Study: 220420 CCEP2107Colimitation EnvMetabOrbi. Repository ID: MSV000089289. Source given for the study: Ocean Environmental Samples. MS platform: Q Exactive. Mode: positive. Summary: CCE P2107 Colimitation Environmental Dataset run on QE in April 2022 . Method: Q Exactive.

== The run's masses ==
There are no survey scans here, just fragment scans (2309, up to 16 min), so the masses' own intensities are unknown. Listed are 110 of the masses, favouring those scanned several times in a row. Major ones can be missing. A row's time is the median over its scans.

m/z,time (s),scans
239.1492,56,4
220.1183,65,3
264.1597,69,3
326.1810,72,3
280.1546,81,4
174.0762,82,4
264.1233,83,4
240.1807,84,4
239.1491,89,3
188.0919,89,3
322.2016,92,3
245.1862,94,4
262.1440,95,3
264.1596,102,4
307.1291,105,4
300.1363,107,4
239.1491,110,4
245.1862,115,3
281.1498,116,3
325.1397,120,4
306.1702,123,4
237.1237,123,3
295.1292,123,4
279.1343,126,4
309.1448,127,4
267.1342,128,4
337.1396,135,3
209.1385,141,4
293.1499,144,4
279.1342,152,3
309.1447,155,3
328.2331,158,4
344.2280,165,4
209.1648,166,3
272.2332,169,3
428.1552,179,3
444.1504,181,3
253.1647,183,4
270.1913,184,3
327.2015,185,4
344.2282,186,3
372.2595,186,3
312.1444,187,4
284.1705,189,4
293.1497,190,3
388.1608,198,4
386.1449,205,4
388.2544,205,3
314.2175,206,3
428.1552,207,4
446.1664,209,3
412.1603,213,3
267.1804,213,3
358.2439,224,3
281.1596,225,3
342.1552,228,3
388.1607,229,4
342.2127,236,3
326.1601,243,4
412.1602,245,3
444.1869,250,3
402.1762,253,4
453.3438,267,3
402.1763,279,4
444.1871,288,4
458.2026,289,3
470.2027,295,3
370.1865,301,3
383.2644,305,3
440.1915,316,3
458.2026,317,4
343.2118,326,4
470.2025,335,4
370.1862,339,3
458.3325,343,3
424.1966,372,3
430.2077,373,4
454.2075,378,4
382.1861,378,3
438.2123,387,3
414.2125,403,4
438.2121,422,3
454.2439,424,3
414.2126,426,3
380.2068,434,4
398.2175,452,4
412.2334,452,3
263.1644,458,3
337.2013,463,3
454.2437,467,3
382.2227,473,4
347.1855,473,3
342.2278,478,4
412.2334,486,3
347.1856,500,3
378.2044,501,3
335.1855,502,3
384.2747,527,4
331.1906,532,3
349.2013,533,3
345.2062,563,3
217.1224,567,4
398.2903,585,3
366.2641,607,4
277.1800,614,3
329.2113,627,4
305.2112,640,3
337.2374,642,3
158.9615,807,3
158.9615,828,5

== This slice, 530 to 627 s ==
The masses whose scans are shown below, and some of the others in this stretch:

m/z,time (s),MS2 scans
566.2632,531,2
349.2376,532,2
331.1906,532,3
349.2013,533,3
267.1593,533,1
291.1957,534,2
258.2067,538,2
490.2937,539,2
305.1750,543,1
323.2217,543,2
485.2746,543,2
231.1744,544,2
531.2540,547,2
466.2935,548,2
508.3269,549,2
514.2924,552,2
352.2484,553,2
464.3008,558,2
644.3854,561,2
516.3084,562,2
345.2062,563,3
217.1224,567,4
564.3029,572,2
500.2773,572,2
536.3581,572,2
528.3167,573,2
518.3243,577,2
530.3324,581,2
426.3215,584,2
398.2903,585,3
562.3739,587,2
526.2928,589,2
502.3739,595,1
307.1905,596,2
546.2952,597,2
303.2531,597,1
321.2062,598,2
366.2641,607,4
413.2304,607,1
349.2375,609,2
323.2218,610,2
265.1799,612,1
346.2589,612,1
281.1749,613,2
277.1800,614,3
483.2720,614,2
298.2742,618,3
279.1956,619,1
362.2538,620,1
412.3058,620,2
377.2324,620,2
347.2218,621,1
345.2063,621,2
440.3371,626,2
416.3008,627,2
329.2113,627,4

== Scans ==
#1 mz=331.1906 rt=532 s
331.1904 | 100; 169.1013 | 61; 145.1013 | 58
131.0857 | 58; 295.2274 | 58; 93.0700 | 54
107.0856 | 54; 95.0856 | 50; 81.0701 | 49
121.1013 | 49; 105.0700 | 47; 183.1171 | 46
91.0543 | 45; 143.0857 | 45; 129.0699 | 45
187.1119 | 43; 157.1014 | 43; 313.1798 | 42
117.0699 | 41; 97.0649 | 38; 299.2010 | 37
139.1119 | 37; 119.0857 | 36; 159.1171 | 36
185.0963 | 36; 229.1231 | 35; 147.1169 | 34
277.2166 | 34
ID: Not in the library, but it fragments like 9-hydroxy-1,4a-dimethyl-7-propan-2-yl-2,3,4,9,10,10a-hexahydrophenanthrene-1-carboxylic acid (CC(C)c1ccc2c(c1)C(O)CC1C(C)(C(=O)O)CCCC21C) offset by +13.9793 = +O -H2. Likely C20H26O4, observed as [M+H]+. The link is tentative.
Peak formulas, by exact mass: m/z 331.1904 C20H27O4+ precursor; m/z 187.1119 C13H15O+; m/z 185.0963 C13H13O+; m/z 183.1171 C14H15+; m/z 169.1013 C13H13+; m/z 159.1171 C12H15+; m/z 157.1014 C12H13+; m/z 147.1169 C11H15+; m/z 145.1013 C11H13+; m/z 143.0857 C11H11+; m/z 131.0857 C10H11+; m/z 129.0699 C10H9+; m/z 121.1013 C9H13+; m/z 119.0857 C9H11+; m/z 117.0699 C9H9+; m/z 107.0856 C8H11+; m/z 105.0700 C8H9+; m/z 95.0856 C7H11+; m/z 93.0700 C7H9+; m/z 91.0543 C7H7+; m/z 81.0701 C6H9+

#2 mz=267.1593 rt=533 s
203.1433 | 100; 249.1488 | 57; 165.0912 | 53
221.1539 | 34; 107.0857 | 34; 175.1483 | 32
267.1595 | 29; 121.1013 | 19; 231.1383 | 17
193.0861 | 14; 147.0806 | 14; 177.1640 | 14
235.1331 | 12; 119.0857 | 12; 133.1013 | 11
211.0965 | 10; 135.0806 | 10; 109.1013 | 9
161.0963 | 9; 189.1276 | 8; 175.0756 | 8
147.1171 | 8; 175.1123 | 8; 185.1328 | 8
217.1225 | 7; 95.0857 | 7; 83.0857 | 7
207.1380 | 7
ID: Ion C15H23O4+, likely [M+H]+ of C15H22O4; structure open. (p = 0.85).
Peak formulas, by exact mass: m/z 267.1595 C15H23O4+ precursor; m/z 249.1488 C15H21O3+ loss of H2O; m/z 235.1331 C14H19O3+ loss of CH4O; m/z 231.1383 C15H19O2+ loss of 2 H2O; m/z 221.1539 C14H21O2+ loss of CH2O2; m/z 217.1225 C14H17O2+; m/z 211.0965 C11H15O4+ loss of C4H8; m/z 207.1380 C13H19O2+ loss of C2H4O2; m/z 203.1433 C14H19O+ loss of CH2O2 + H2O; m/z 193.0861 C11H13O3+ loss of C4H10O; m/z 189.1276 C13H17O+ loss of C2H6O3; m/z 185.1328 C14H17+; m/z 177.1640 C13H21+ loss of C2H2O4; m/z 175.1483 C13H19+ loss of C2H4O4; m/z 175.1123 C12H15O+ loss of C3H8O3; m/z 165.0912 C10H13O2+; m/z 161.0963 C11H13O+; m/z 147.1171 C11H15+; m/z 147.0806 C10H11O+; m/z 135.0806 C9H11O+; m/z 133.1013 C10H13+; m/z 121.1013 C9H13+; m/z 119.0857 C9H11+; m/z 109.1013 C8H13+; m/z 107.0857 C8H11+; m/z 95.0857 C7H11+; m/z 83.0857 C6H11+

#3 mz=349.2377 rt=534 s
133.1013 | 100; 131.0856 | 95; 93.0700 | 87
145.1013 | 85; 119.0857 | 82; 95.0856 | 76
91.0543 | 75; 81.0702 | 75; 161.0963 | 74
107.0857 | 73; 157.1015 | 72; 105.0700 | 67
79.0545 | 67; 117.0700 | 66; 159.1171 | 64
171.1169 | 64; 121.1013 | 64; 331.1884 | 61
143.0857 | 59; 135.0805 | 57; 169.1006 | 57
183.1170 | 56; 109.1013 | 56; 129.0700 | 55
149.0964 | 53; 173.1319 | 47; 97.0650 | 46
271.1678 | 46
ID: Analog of 7-hydroxy-1,4a-dimethyl-9-oxo-7-propan-2-yl-2,3,4,4b,5,6,10,10a-octahydrophenanthrene-1-carboxylic acid (CC(C)C1(O)C=C2C(=O)CC3C(C)(C(=O)O)CCCC3(C)C2CC1); mass difference +14.0157, +CH2. Formula C21H32O4, [M+H]+. The scaffold is a hypothesis.
Peak formulas, by exact mass: m/z 183.1170 C14H15+; m/z 173.1319 C13H17+; m/z 171.1169 C13H15+; m/z 169.1006 C13H13+; m/z 161.0963 C11H13O+; m/z 159.1171 C12H15+; m/z 157.1015 C12H13+; m/z 149.0964 C10H13O+; m/z 145.1013 C11H13+; m/z 143.0857 C11H11+; m/z 135.0805 C9H11O+; m/z 133.1013 C10H13+; m/z 131.0856 C10H11+; m/z 129.0700 C10H9+; m/z 121.1013 C9H13+; m/z 119.0857 C9H11+; m/z 117.0700 C9H9+; m/z 109.1013 C8H13+; m/z 107.0857 C8H11+; m/z 105.0700 C8H9+; m/z 97.0650 C6H9O+; m/z 95.0856 C7H11+; m/z 93.0700 C7H9+; m/z 91.0543 C7H7+; m/z 81.0702 C6H9+; m/z 79.0545 C6H7+

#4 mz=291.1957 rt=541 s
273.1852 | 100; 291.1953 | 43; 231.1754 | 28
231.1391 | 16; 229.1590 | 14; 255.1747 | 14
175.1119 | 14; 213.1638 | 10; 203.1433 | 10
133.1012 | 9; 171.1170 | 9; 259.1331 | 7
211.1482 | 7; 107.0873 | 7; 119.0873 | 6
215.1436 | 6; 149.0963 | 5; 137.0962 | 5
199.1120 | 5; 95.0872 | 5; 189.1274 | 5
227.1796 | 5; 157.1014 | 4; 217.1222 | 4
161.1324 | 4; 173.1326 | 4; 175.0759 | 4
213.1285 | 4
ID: Ion C18H27O3+, likely [M+H]+ of C18H26O3; structure open. (p = 0.97).
Peak formulas, by exact mass: m/z 291.1953 C18H27O3+ precursor; m/z 273.1852 C18H25O2+ loss of H2O; m/z 255.1747 C18H23O+ loss of 2 H2O; m/z 231.1754 C16H23O+ loss of C2H4O2; m/z 231.1391 C15H19O2+ loss of C3H8O; m/z 229.1590 C16H21O+ loss of C2H6O2; m/z 227.1796 C17H23+ loss of CH2O2 + H2O; m/z 217.1222 C14H17O2+ loss of C4H10O; m/z 215.1436 C15H19O+ loss of C3H8O2; m/z 213.1638 C16H21+ loss of C2H6O3; m/z 211.1482 C16H19+; m/z 203.1433 C14H19O+ loss of C4H8O2; m/z 189.1274 C13H17O+; m/z 175.1119 C12H15O+; m/z 173.1326 C13H17+; m/z 171.1170 C13H15+; m/z 161.1324 C12H17+; m/z 157.1014 C12H13+; m/z 149.0963 C10H13O+; m/z 137.0962 C9H13O+; m/z 133.1012 C10H13+

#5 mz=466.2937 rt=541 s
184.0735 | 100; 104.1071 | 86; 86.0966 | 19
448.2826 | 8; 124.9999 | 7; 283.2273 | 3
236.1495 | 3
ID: lysophosphatidylcholine; LPC 14:1; C22H44NO7P; [M+H]+. The chain is known only by its carbons and double bonds.
Peak formulas, by exact mass: m/z 448.2826 C22H43NO6P+ loss of H2O; m/z 184.0735 C5H15NO4P+; m/z 124.9999 C2H6O4P+; m/z 104.1071 C5H14NO+; m/z 86.0966 C5H12N+

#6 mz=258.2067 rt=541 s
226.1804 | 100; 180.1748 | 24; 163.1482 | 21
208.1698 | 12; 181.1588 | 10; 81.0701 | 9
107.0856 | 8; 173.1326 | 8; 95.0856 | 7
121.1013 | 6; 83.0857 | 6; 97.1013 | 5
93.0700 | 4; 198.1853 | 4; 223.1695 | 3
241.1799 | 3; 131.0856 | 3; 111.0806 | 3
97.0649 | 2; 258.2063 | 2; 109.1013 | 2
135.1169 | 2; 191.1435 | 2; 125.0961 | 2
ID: Composition C14H28NO3+; not identified further. (p = 1.00).
Peak formulas, by exact mass: m/z 258.2063 C14H28NO3+ precursor; m/z 226.1804 C13H24NO2+ loss of CH4O; m/z 208.1698 C13H22NO+; m/z 181.1588 C12H21O+ loss of C2H7NO2; m/z 180.1748 C12H22N+ loss of C2H6O3; m/z 173.1326 C13H17+; m/z 163.1482 C12H19+; m/z 121.1013 C9H13+; m/z 107.0856 C8H11+; m/z 97.1013 C7H13+; m/z 95.0856 C7H11+; m/z 83.0857 C6H11+; m/z 81.0701 C6H9+

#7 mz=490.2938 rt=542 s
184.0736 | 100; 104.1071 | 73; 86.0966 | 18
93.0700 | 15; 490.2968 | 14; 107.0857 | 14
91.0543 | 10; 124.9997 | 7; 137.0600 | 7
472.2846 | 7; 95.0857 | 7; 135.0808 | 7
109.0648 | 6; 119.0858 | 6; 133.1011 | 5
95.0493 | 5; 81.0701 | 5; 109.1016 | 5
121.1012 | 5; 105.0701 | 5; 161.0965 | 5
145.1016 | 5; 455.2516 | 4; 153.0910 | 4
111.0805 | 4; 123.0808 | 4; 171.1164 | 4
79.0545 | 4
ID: LPC 16:3, C24H44NO7P, [M+H]+; lysophosphatidylcholine by its class-specific fragments. Double-bond position and branching are not determined.
Peak formulas, by exact mass: m/z 490.2968 C24H45NO7P+ precursor; m/z 184.0736 C5H15NO4P+; m/z 171.1164 C13H15+; m/z 161.0965 C11H13O+; m/z 153.0910 C9H13O2+; m/z 145.1016 C11H13+; m/z 137.0600 C8H9O2+; m/z 135.0808 C9H11O+; m/z 133.1011 C10H13+; m/z 124.9997 C2H6O4P+; m/z 123.0808 C8H11O+; m/z 121.1012 C9H13+; m/z 119.0858 C9H11+; m/z 111.0805 C7H11O+; m/z 109.1016 C8H13+; m/z 109.0648 C7H9O+; m/z 107.0857 C8H11+; m/z 105.0701 C8H9+; m/z 104.1071 C5H14NO+; m/z 95.0857 C7H11+; m/z 95.0493 C6H7O+; m/z 93.0700 C7H9+; m/z 91.0543 C7H7+; m/z 86.0966 C5H12N+; m/z 81.0701 C6H9+; m/z 79.0545 C6H7+

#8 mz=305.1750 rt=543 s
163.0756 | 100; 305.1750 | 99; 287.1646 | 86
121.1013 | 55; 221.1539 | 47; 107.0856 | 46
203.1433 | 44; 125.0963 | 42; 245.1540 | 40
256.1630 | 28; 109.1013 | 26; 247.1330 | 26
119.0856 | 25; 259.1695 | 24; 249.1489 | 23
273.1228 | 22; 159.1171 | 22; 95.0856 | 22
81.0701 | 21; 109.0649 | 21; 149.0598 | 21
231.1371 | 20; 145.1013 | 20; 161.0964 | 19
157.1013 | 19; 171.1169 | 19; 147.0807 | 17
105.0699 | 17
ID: Composition C18H25O4+; not identified further. (p = 1.00).
Peak formulas, by exact mass: m/z 305.1750 C18H25O4+ precursor; m/z 287.1646 C18H23O3+ loss of H2O; m/z 259.1695 C17H23O2+ loss of CH2O2; m/z 249.1489 C15H21O3+ loss of C3H4O; m/z 247.1330 C15H19O3+ loss of C3H6O; m/z 245.1540 C16H21O2+ loss of C2H4O2; m/z 221.1539 C14H21O2+ loss of C4H4O2; m/z 203.1433 C14H19O+; m/z 171.1169 C13H15+; m/z 163.0756 C10H11O2+; m/z 161.0964 C11H13O+; m/z 159.1171 C12H15+; m/z 157.1013 C12H13+; m/z 149.0598 C9H9O2+; m/z 147.0807 C10H11O+; m/z 145.1013 C11H13+; m/z 125.0963 C8H13O+; m/z 121.1013 C9H13+; m/z 119.0856 C9H11+; m/z 109.1013 C8H13+; m/z 109.0649 C7H9O+; m/z 107.0856 C8H11+; m/z 105.0699 C8H9+; m/z 95.0856 C7H11+; m/z 81.0701 C6H9+

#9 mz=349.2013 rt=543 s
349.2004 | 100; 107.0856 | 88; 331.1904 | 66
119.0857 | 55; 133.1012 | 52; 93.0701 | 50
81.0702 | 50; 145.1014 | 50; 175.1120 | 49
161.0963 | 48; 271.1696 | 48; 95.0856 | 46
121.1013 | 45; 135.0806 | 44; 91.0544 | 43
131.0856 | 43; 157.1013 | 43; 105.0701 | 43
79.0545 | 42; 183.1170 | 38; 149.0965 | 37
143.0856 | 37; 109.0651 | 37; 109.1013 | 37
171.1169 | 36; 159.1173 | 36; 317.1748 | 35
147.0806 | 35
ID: Ion C20H29O5+, likely [M+H]+ of C20H28O5; structure open. (p = 0.83).
Peak formulas, by exact mass: m/z 349.2004 C20H29O5+ precursor; m/z 331.1904 C20H27O4+ loss of H2O; m/z 317.1748 C19H25O4+ loss of CH4O; m/z 271.1696 C18H23O2+ loss of C2H6O3; m/z 183.1170 C14H15+; m/z 175.1120 C12H15O+; m/z 171.1169 C13H15+; m/z 161.0963 C11H13O+; m/z 159.1173 C12H15+; m/z 157.1013 C12H13+; m/z 149.0965 C10H13O+; m/z 147.0806 C10H11O+; m/z 145.1014 C11H13+; m/z 143.0856 C11H11+; m/z 135.0806 C9H11O+; m/z 133.1012 C10H13+; m/z 131.0856 C10H11+; m/z 121.1013 C9H13+; m/z 119.0857 C9H11+; m/z 109.1013 C8H13+; m/z 109.0651 C7H9O+; m/z 107.0856 C8H11+; m/z 105.0701 C8H9+; m/z 95.0856 C7H11+; m/z 93.0701 C7H9+; m/z 91.0544 C7H7+; m/z 81.0702 C6H9+; m/z 79.0545 C6H7+

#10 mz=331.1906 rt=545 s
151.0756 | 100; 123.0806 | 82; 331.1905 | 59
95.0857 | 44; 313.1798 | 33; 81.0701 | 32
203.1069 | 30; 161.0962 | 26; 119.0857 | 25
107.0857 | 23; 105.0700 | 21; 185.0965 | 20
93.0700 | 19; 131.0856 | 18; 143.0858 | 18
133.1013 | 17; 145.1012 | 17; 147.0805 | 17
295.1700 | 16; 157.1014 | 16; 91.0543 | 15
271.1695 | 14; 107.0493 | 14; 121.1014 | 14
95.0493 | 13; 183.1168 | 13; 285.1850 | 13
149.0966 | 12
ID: Elutes with scan 9, and together they fit one molecule, C20H28O5, as [M+H]+ there and [M+H-H2O]+ here. The ion is then C20H27O4+.
Peak formulas, by exact mass: m/z 331.1905 C20H27O4+ precursor; m/z 313.1798 C20H25O3+ loss of H2O; m/z 295.1700 C20H23O2+ loss of 2 H2O; m/z 285.1850 C19H25O2+ loss of CH2O2; m/z 271.1695 C18H23O2+ loss of C2H4O2; m/z 203.1069 C13H15O2+; m/z 185.0965 C13H13O+; m/z 183.1168 C14H15+; m/z 161.0962 C11H13O+; m/z 157.1014 C12H13+; m/z 151.0756 C9H11O2+; m/z 149.0966 C10H13O+; m/z 147.0805 C10H11O+; m/z 145.1012 C11H13+; m/z 143.0858 C11H11+; m/z 133.1013 C10H13+; m/z 131.0856 C10H11+; m/z 123.0806 C8H11O+; m/z 121.1014 C9H13+; m/z 119.0857 C9H11+; m/z 107.0857 C8H11+; m/z 107.0493 C7H7O+; m/z 105.0700 C8H9+; m/z 95.0857 C7H11+; m/z 95.0493 C6H7O+; m/z 93.0700 C7H9+; m/z 91.0543 C7H7+; m/z 81.0701 C6H9+

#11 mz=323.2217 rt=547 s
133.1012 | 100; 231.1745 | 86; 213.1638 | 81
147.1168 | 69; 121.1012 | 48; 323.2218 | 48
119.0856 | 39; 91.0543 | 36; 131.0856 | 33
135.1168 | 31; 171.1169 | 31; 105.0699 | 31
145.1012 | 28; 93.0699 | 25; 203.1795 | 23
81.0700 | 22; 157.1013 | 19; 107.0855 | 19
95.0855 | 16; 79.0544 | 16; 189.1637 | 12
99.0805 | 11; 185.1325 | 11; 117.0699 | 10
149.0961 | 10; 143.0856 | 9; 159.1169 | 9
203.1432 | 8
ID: Composition C19H31O4+; not identified further. (p = 1.00).
Peak formulas, by exact mass: m/z 323.2218 C19H31O4+ precursor; m/z 231.1745 C16H23O+ loss of C3H8O3; m/z 213.1638 C16H21+; m/z 203.1795 C15H23+; m/z 203.1432 C14H19O+; m/z 189.1637 C14H21+; m/z 171.1169 C13H15+; m/z 159.1169 C12H15+; m/z 157.1013 C12H13+; m/z 149.0961 C10H13O+; m/z 147.1168 C11H15+; m/z 145.1012 C11H13+; m/z 143.0856 C11H11+; m/z 135.1168 C10H15+; m/z 133.1012 C10H13+; m/z 131.0856 C10H11+; m/z 121.1012 C9H13+; m/z 119.0856 C9H11+; m/z 117.0699 C9H9+; m/z 107.0855 C8H11+; m/z 105.0699 C8H9+; m/z 99.0805 C6H11O+; m/z 95.0855 C7H11+; m/z 93.0699 C7H9+; m/z 91.0543 C7H7+; m/z 81.0700 C6H9+; m/z 79.0544 C6H7+

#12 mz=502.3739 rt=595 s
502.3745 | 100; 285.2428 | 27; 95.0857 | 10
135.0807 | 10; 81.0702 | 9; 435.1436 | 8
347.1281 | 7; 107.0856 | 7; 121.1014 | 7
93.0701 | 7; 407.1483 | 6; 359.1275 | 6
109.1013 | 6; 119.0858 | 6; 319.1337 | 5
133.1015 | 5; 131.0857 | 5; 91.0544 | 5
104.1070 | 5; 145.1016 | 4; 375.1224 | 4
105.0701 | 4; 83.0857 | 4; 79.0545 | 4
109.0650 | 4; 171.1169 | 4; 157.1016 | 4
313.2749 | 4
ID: Best ion formula, uncertain: C27H52NO7+. The call may need more than this one scan. (p = 0.77).
Peak formulas, by exact mass: m/z 502.3745 C27H52NO7+ precursor; m/z 313.2749 C19H37O3+; m/z 285.2428 C17H33O3+; m/z 171.1169 C13H15+; m/z 157.1016 C12H13+; m/z 145.1016 C11H13+; m/z 135.0807 C9H11O+; m/z 133.1015 C10H13+; m/z 131.0857 C10H11+; m/z 121.1014 C9H13+; m/z 119.0858 C9H11+; m/z 109.1013 C8H13+; m/z 109.0650 C7H9O+; m/z 107.0856 C8H11+; m/z 105.0701 C8H9+; m/z 95.0857 C7H11+; m/z 93.0701 C7H9+; m/z 91.0544 C7H7+; m/z 83.0857 C6H11+; m/z 81.0702 C6H9+; m/z 79.0545 C6H7+
Ranked candidates for C27H48O7 [M+NH4]+: 0.14 COCCOCCOCCOCCOCCOCCOc1ccc(C(C)(C)CC(C)(C)C)cc1 (in silico); 0.05 CCCCCCCCc1ccc(OCCOCCOCCOCCOCCOCCOC)cc1; 0.81 not listed

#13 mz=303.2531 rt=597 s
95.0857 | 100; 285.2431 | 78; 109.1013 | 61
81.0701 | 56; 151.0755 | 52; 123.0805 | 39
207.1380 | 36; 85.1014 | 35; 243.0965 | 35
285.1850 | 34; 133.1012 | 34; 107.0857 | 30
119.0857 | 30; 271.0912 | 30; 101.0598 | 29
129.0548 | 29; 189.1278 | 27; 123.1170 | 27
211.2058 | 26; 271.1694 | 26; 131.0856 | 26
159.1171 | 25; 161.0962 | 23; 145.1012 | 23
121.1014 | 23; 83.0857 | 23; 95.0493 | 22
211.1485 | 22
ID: Ion C17H35O4+, likely [M+H]+ of C17H34O4; structure open. (p = 0.97).
Peak formulas, by exact mass: m/z 285.2431 C17H33O3+ loss of H2O; m/z 211.2058 C14H27O+ loss of C3H8O3; m/z 159.1171 C12H15+; m/z 145.1012 C11H13+; m/z 133.1012 C10H13+; m/z 131.0856 C10H11+; m/z 129.0548 C6H9O3+; m/z 123.1170 C9H15+; m/z 123.0805 C8H11O+; m/z 121.1014 C9H13+; m/z 119.0857 C9H11+; m/z 109.1013 C8H13+; m/z 107.0857 C8H11+; m/z 101.0598 C5H9O2+; m/z 95.0857 C7H11+; m/z 95.0493 C6H7O+; m/z 85.1014 C6H13+; m/z 83.0857 C6H11+; m/z 81.0701 C6H9+

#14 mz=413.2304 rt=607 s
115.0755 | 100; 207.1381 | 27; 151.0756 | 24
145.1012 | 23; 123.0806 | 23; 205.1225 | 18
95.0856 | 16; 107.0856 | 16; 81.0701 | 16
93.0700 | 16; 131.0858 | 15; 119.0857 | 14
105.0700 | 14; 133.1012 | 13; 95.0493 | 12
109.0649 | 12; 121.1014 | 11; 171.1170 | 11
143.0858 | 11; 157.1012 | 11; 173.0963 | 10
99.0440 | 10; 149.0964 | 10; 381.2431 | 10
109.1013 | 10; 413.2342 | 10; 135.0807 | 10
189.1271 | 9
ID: Composition C23H34NaO5+; not identified further. This ion alone may not settle the call. (p = 0.93).
Peak formulas, by exact mass: m/z 413.2342 C23H34NaO5+ precursor; m/z 207.1381 C13H19O2+; m/z 205.1225 C13H17O2+; m/z 189.1271 C13H17O+; m/z 173.0963 C12H13O+; m/z 171.1170 C13H15+; m/z 157.1012 C12H13+; m/z 151.0756 C9H11O2+; m/z 149.0964 C10H13O+; m/z 145.1012 C11H13+; m/z 143.0858 C11H11+; m/z 135.0807 C9H11O+; m/z 133.1012 C10H13+; m/z 131.0858 C10H11+; m/z 123.0806 C8H11O+; m/z 121.1014 C9H13+; m/z 119.0857 C9H11+; m/z 115.0755 C6H11O2+; m/z 109.1013 C8H13+; m/z 109.0649 C7H9O+; m/z 107.0856 C8H11+; m/z 105.0700 C8H9+; m/z 99.0440 C5H7O2+; m/z 95.0856 C7H11+; m/z 95.0493 C6H7O+; m/z 93.0700 C7H9+; m/z 81.0701 C6H9+

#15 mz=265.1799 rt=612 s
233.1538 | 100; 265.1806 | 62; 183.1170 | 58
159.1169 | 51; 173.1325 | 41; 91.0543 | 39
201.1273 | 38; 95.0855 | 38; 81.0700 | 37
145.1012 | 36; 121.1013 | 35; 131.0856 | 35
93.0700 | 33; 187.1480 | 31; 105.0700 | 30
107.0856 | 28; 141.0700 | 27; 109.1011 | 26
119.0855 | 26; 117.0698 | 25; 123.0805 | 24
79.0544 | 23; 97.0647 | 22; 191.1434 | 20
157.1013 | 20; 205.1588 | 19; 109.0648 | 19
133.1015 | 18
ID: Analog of 8-[3-oxo-2-[(E)-pent-2-enyl]cyclopenten-1-yl]octanoic acid (CCC=CCC1=C(CCCCCCCC(=O)O)CCC1=O); mass difference -28.0313, -C2H4. Likely C16H24O3, observed as [M+H]+. The link is tentative.
Peak formulas, by exact mass: m/z 265.1806 C16H25O3+ precursor; m/z 233.1538 C15H21O2+ loss of CH4O; m/z 201.1273 C14H17O+; m/z 191.1434 C13H19O+ loss of C3H6O2; m/z 183.1170 C14H15+; m/z 173.1325 C13H17+ loss of C3H8O3; m/z 159.1169 C12H15+; m/z 145.1012 C11H13+; m/z 133.1015 C10H13+; m/z 131.0856 C10H11+; m/z 123.0805 C8H11O+; m/z 121.1013 C9H13+; m/z 119.0855 C9H11+; m/z 117.0698 C9H9+; m/z 109.1011 C8H13+; m/z 109.0648 C7H9O+; m/z 107.0856 C8H11+; m/z 105.0700 C8H9+; m/z 97.0647 C6H9O+; m/z 95.0855 C7H11+; m/z 93.0700 C7H9+; m/z 91.0543 C7H7+; m/z 81.0700 C6H9+; m/z 79.0544 C6H7+

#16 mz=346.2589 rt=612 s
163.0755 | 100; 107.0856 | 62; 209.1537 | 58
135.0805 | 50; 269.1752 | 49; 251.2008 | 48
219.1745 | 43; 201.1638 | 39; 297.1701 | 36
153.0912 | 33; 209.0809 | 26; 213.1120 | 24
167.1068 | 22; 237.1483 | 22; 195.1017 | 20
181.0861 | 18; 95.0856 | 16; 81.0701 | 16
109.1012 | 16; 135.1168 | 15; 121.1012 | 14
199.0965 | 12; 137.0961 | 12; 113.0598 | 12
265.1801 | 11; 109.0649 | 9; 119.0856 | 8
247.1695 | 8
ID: Ion C18H36NO5+, likely [M+NH4]+ of C18H32O5; structure open. (p = 0.96).
Peak formulas, by exact mass: m/z 269.1752 C15H25O4+; m/z 265.1801 C16H25O3+; m/z 251.2008 C16H27O2+; m/z 247.1695 C16H23O2+; m/z 219.1745 C15H23O+; m/z 201.1638 C15H21+; m/z 181.0861 C10H13O3+; m/z 167.1068 C10H15O2+; m/z 163.0755 C10H11O2+; m/z 153.0912 C9H13O2+; m/z 137.0961 C9H13O+; m/z 135.1168 C10H15+; m/z 135.0805 C9H11O+; m/z 121.1012 C9H13+; m/z 119.0856 C9H11+; m/z 113.0598 C6H9O2+; m/z 109.1012 C8H13+; m/z 109.0649 C7H9O+; m/z 107.0856 C8H11+; m/z 95.0856 C7H11+; m/z 81.0701 C6H9+

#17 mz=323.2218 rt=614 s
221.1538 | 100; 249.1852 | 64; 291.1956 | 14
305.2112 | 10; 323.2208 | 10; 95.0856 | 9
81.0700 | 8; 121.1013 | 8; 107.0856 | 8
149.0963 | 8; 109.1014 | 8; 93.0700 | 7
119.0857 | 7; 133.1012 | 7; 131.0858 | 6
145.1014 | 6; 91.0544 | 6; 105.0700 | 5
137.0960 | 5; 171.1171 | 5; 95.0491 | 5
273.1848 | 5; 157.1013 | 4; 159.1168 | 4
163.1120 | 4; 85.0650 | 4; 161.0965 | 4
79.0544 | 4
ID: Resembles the [M+H-H2O]+ spectrum of Walleminone (C=C1CC(O)C(O)C(C)C(=O)CC2C1CC2(C)C, m/z 235.1693); the precursor differs by +C4H8O2. Ion formula C19H31O4+. Treat the relationship as a lead only.
Peak formulas, by exact mass: m/z 323.2208 C19H31O4+ precursor; m/z 305.2112 C19H29O3+ loss of H2O; m/z 249.1852 C16H25O2+ loss of C3H6O2; m/z 221.1538 C14H21O2+; m/z 171.1171 C13H15+; m/z 163.1120 C11H15O+; m/z 161.0965 C11H13O+; m/z 159.1168 C12H15+; m/z 157.1013 C12H13+; m/z 145.1014 C11H13+; m/z 137.0960 C9H13O+; m/z 133.1012 C10H13+; m/z 131.0858 C10H11+; m/z 121.1013 C9H13+; m/z 119.0857 C9H11+; m/z 109.1014 C8H13+; m/z 107.0856 C8H11+; m/z 105.0700 C8H9+; m/z 95.0856 C7H11+; m/z 93.0700 C7H9+; m/z 91.0544 C7H7+; m/z 81.0700 C6H9+; m/z 79.0544 C6H7+

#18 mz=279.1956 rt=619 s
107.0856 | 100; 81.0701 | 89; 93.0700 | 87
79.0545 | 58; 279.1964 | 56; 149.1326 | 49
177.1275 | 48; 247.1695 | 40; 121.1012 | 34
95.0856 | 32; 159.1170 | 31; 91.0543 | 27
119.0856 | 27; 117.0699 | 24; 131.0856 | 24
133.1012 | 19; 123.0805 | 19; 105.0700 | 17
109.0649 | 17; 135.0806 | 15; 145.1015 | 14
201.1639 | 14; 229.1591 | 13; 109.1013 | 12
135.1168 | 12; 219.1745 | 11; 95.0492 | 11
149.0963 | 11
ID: Composition C17H27O3+; not identified further. (p = 1.00).
Peak formulas, by exact mass: m/z 279.1964 C17H27O3+ precursor; m/z 247.1695 C16H23O2+ loss of CH4O; m/z 229.1591 C16H21O+; m/z 219.1745 C15H23O+ loss of C2H4O2; m/z 201.1639 C15H21+ loss of C2H6O3; m/z 177.1275 C12H17O+; m/z 159.1170 C12H15+; m/z 149.1326 C11H17+; m/z 149.0963 C10H13O+; m/z 145.1015 C11H13+; m/z 135.1168 C10H15+; m/z 135.0806 C9H11O+; m/z 133.1012 C10H13+; m/z 131.0856 C10H11+; m/z 123.0805 C8H11O+; m/z 121.1012 C9H13+; m/z 119.0856 C9H11+; m/z 117.0699 C9H9+; m/z 109.1013 C8H13+; m/z 109.0649 C7H9O+; m/z 107.0856 C8H11+; m/z 105.0700 C8H9+; m/z 95.0856 C7H11+; m/z 95.0492 C6H7O+; m/z 93.0700 C7H9+; m/z 91.0543 C7H7+; m/z 81.0701 C6H9+; m/z 79.0545 C6H7+

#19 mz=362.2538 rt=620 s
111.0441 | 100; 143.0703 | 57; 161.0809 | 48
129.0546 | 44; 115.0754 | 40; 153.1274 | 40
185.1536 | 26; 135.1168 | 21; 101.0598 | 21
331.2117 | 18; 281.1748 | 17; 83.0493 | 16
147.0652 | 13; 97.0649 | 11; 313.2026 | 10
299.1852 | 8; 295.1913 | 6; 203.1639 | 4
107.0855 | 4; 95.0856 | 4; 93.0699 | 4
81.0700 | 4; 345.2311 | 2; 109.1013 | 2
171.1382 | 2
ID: Composition C18H36NO6+; not identified further. (p = 1.00).
Peak formulas, by exact mass: m/z 331.2117 C17H31O6+ loss of CH5N; m/z 299.1852 C16H27O5+; m/z 295.1913 C17H27O4+; m/z 281.1748 C16H25O4+; m/z 203.1639 C11H23O3+; m/z 185.1536 C11H21O2+; m/z 161.0809 C7H13O4+; m/z 153.1274 C10H17O+; m/z 147.0652 C6H11O4+; m/z 143.0703 C7H11O3+; m/z 135.1168 C10H15+; m/z 129.0546 C6H9O3+; m/z 115.0754 C6H11O2+; m/z 111.0441 C6H7O2+; m/z 107.0855 C8H11+; m/z 101.0598 C5H9O2+; m/z 97.0649 C6H9O+; m/z 83.0493 C5H7O+

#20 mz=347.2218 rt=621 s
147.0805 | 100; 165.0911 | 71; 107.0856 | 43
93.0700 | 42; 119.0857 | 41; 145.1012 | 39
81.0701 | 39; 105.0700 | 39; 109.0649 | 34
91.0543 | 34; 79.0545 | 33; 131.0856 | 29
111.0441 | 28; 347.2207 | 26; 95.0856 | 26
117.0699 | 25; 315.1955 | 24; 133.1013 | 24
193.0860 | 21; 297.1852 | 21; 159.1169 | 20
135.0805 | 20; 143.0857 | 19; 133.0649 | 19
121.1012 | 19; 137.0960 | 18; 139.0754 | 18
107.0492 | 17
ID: Ion C21H31O4+, likely [M+H]+ of C21H30O4; structure open. (p = 0.85).
Peak formulas, by exact mass: m/z 347.2207 C21H31O4+ precursor; m/z 315.1955 C20H27O3+ loss of CH4O; m/z 297.1852 C20H25O2+; m/z 193.0860 C11H13O3+; m/z 165.0911 C10H13O2+; m/z 159.1169 C12H15+; m/z 147.0805 C10H11O+; m/z 145.1012 C11H13+; m/z 143.0857 C11H11+; m/z 139.0754 C8H11O2+; m/z 137.0960 C9H13O+; m/z 135.0805 C9H11O+; m/z 133.1013 C10H13+; m/z 133.0649 C9H9O+; m/z 131.0856 C10H11+; m/z 121.1012 C9H13+; m/z 119.0857 C9H11+; m/z 117.0699 C9H9+; m/z 111.0441 C6H7O2+; m/z 109.0649 C7H9O+; m/z 107.0856 C8H11+; m/z 107.0492 C7H7O+; m/z 105.0700 C8H9+; m/z 95.0856 C7H11+; m/z 93.0700 C7H9+; m/z 91.0543 C7H7+; m/z 81.0701 C6H9+; m/z 79.0545 C6H7+

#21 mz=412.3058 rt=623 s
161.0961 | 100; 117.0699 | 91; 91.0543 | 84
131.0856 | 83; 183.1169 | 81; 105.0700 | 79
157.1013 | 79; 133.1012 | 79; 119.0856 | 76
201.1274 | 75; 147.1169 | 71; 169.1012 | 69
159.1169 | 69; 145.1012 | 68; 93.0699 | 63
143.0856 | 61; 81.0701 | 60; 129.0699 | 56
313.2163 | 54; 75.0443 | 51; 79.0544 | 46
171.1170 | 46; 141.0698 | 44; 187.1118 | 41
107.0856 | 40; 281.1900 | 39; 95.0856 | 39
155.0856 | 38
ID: Composition C23H42NO5+; not identified further. (p = 0.97).
Peak formulas, by exact mass: m/z 313.2163 C21H29O2+; m/z 281.1900 C20H25O+; m/z 201.1274 C14H17O+; m/z 187.1118 C13H15O+; m/z 183.1169 C14H15+; m/z 171.1170 C13H15+; m/z 169.1012 C13H13+; m/z 161.0961 C11H13O+; m/z 159.1169 C12H15+; m/z 157.1013 C12H13+; m/z 155.0856 C12H11+; m/z 147.1169 C11H15+; m/z 145.1012 C11H13+; m/z 143.0856 C11H11+; m/z 141.0698 C11H9+; m/z 133.1012 C10H13+; m/z 131.0856 C10H11+; m/z 129.0699 C10H9+; m/z 119.0856 C9H11+; m/z 117.0699 C9H9+; m/z 107.0856 C8H11+; m/z 105.0700 C8H9+; m/z 95.0856 C7H11+; m/z 93.0699 C7H9+; m/z 91.0543 C7H7+; m/z 81.0701 C6H9+; m/z 79.0544 C6H7+; m/z 75.0443 C3H7O2+

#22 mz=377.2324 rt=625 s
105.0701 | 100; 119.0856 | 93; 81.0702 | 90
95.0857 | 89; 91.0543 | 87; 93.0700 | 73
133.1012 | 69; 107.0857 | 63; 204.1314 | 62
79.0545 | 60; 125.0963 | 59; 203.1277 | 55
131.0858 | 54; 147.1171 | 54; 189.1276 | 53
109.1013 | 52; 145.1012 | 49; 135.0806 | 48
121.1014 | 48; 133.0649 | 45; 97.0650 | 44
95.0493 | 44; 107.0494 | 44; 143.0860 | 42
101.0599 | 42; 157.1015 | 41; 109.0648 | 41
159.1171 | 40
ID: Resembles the [M+H]+ spectrum of 7-hydroxy-1,4a-dimethyl-9-oxo-7-propan-2-yl-2,3,4,4b,5,6,10,10a-octahydrophenanthrene-1-carboxylic acid (CC(C)C1(O)C=C2C(=O)CC3C(C)(C(=O)O)CCCC3(C)C2CC1, m/z 335.2217); the precursor differs by +C2H2O. Ion C22H33O5+, neutral C22H32O5. The formula is firmer than the structure.
Peak formulas, by exact mass: m/z 189.1276 C13H17O+; m/z 159.1171 C12H15+; m/z 157.1015 C12H13+; m/z 147.1171 C11H15+; m/z 145.1012 C11H13+; m/z 143.0860 C11H11+; m/z 135.0806 C9H11O+; m/z 133.1012 C10H13+; m/z 133.0649 C9H9O+; m/z 131.0858 C10H11+; m/z 121.1014 C9H13+; m/z 119.0856 C9H11+; m/z 109.1013 C8H13+; m/z 109.0648 C7H9O+; m/z 107.0857 C8H11+; m/z 107.0494 C7H7O+; m/z 105.0701 C8H9+; m/z 101.0599 C5H9O2+; m/z 97.0650 C6H9O+; m/z 95.0857 C7H11+; m/z 95.0493 C6H7O+; m/z 93.0700 C7H9+; m/z 91.0543 C7H7+; m/z 81.0702 C6H9+; m/z 79.0545 C6H7+

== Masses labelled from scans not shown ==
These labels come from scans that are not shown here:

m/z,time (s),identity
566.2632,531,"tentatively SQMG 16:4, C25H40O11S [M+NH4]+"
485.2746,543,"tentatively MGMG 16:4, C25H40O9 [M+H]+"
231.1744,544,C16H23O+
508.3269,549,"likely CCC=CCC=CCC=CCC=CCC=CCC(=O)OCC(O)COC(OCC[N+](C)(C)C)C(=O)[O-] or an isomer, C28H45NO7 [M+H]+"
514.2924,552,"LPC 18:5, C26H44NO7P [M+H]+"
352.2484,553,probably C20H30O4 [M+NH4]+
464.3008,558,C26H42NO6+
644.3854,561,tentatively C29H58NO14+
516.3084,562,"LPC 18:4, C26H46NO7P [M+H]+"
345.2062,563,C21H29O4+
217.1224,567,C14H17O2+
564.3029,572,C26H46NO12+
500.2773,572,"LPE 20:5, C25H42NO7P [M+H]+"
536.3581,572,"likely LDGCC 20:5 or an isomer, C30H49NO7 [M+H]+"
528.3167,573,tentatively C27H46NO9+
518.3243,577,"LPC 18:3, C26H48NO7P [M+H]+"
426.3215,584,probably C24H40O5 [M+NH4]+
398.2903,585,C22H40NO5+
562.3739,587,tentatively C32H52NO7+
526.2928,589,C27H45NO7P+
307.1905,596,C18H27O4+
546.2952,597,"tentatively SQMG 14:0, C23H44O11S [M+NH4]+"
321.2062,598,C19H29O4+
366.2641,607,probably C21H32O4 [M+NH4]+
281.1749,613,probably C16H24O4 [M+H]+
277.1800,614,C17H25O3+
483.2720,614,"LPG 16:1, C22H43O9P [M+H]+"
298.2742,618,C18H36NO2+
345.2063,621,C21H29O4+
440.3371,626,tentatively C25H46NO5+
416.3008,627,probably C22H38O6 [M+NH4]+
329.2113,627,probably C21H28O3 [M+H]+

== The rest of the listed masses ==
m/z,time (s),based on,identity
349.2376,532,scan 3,probably C21H32O4 [M+H]+
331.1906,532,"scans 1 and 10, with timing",probably [M+H-H2O]+ of the molecule that gives 349.2013 (C20H28O5)
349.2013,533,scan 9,probably C20H28O5 [M+H]+
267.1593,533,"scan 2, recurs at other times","probably C15H22O4 [M+H]+ (perhaps background, or a peak's tail)"
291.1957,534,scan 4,probably C18H26O3 [M+H]+
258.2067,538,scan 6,C14H28NO3+
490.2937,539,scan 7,"LPC 16:3, C24H44NO7P [M+H]+"
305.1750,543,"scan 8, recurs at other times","C18H25O4+ (perhaps background, or a peak's tail)"
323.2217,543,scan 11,C19H31O4+
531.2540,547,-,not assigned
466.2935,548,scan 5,"LPC 14:1, C22H44NO7P [M+H]+"
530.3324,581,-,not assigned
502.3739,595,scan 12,tentatively C27H52NO7+
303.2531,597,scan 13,probably C17H34O4 [M+H]+
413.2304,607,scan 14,probably C23H34NaO5+
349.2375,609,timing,probably [M+H]+ of the molecule that gives 366.2641 (C21H32O4)
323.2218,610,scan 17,C19H31O4+
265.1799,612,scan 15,probably C16H24O3 [M+H]+
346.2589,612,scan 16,probably C18H32O5 [M+NH4]+
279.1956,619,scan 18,C17H27O3+
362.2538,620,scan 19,C18H36NO6+
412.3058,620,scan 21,C23H42NO5+
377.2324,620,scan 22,probably C22H32O5 [M+H]+
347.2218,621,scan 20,probably C21H30O4 [M+H]+

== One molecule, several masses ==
- At 533 s, 2 masses probably come from one molecule, C20H28O5: 349.2013 [M+H]+ and 331.1906 [M+H-H2O]+.
- At 607 s, 2 masses probably come from one molecule, C21H32O4: 366.2641 [M+NH4]+ and 349.2375 [M+H]+.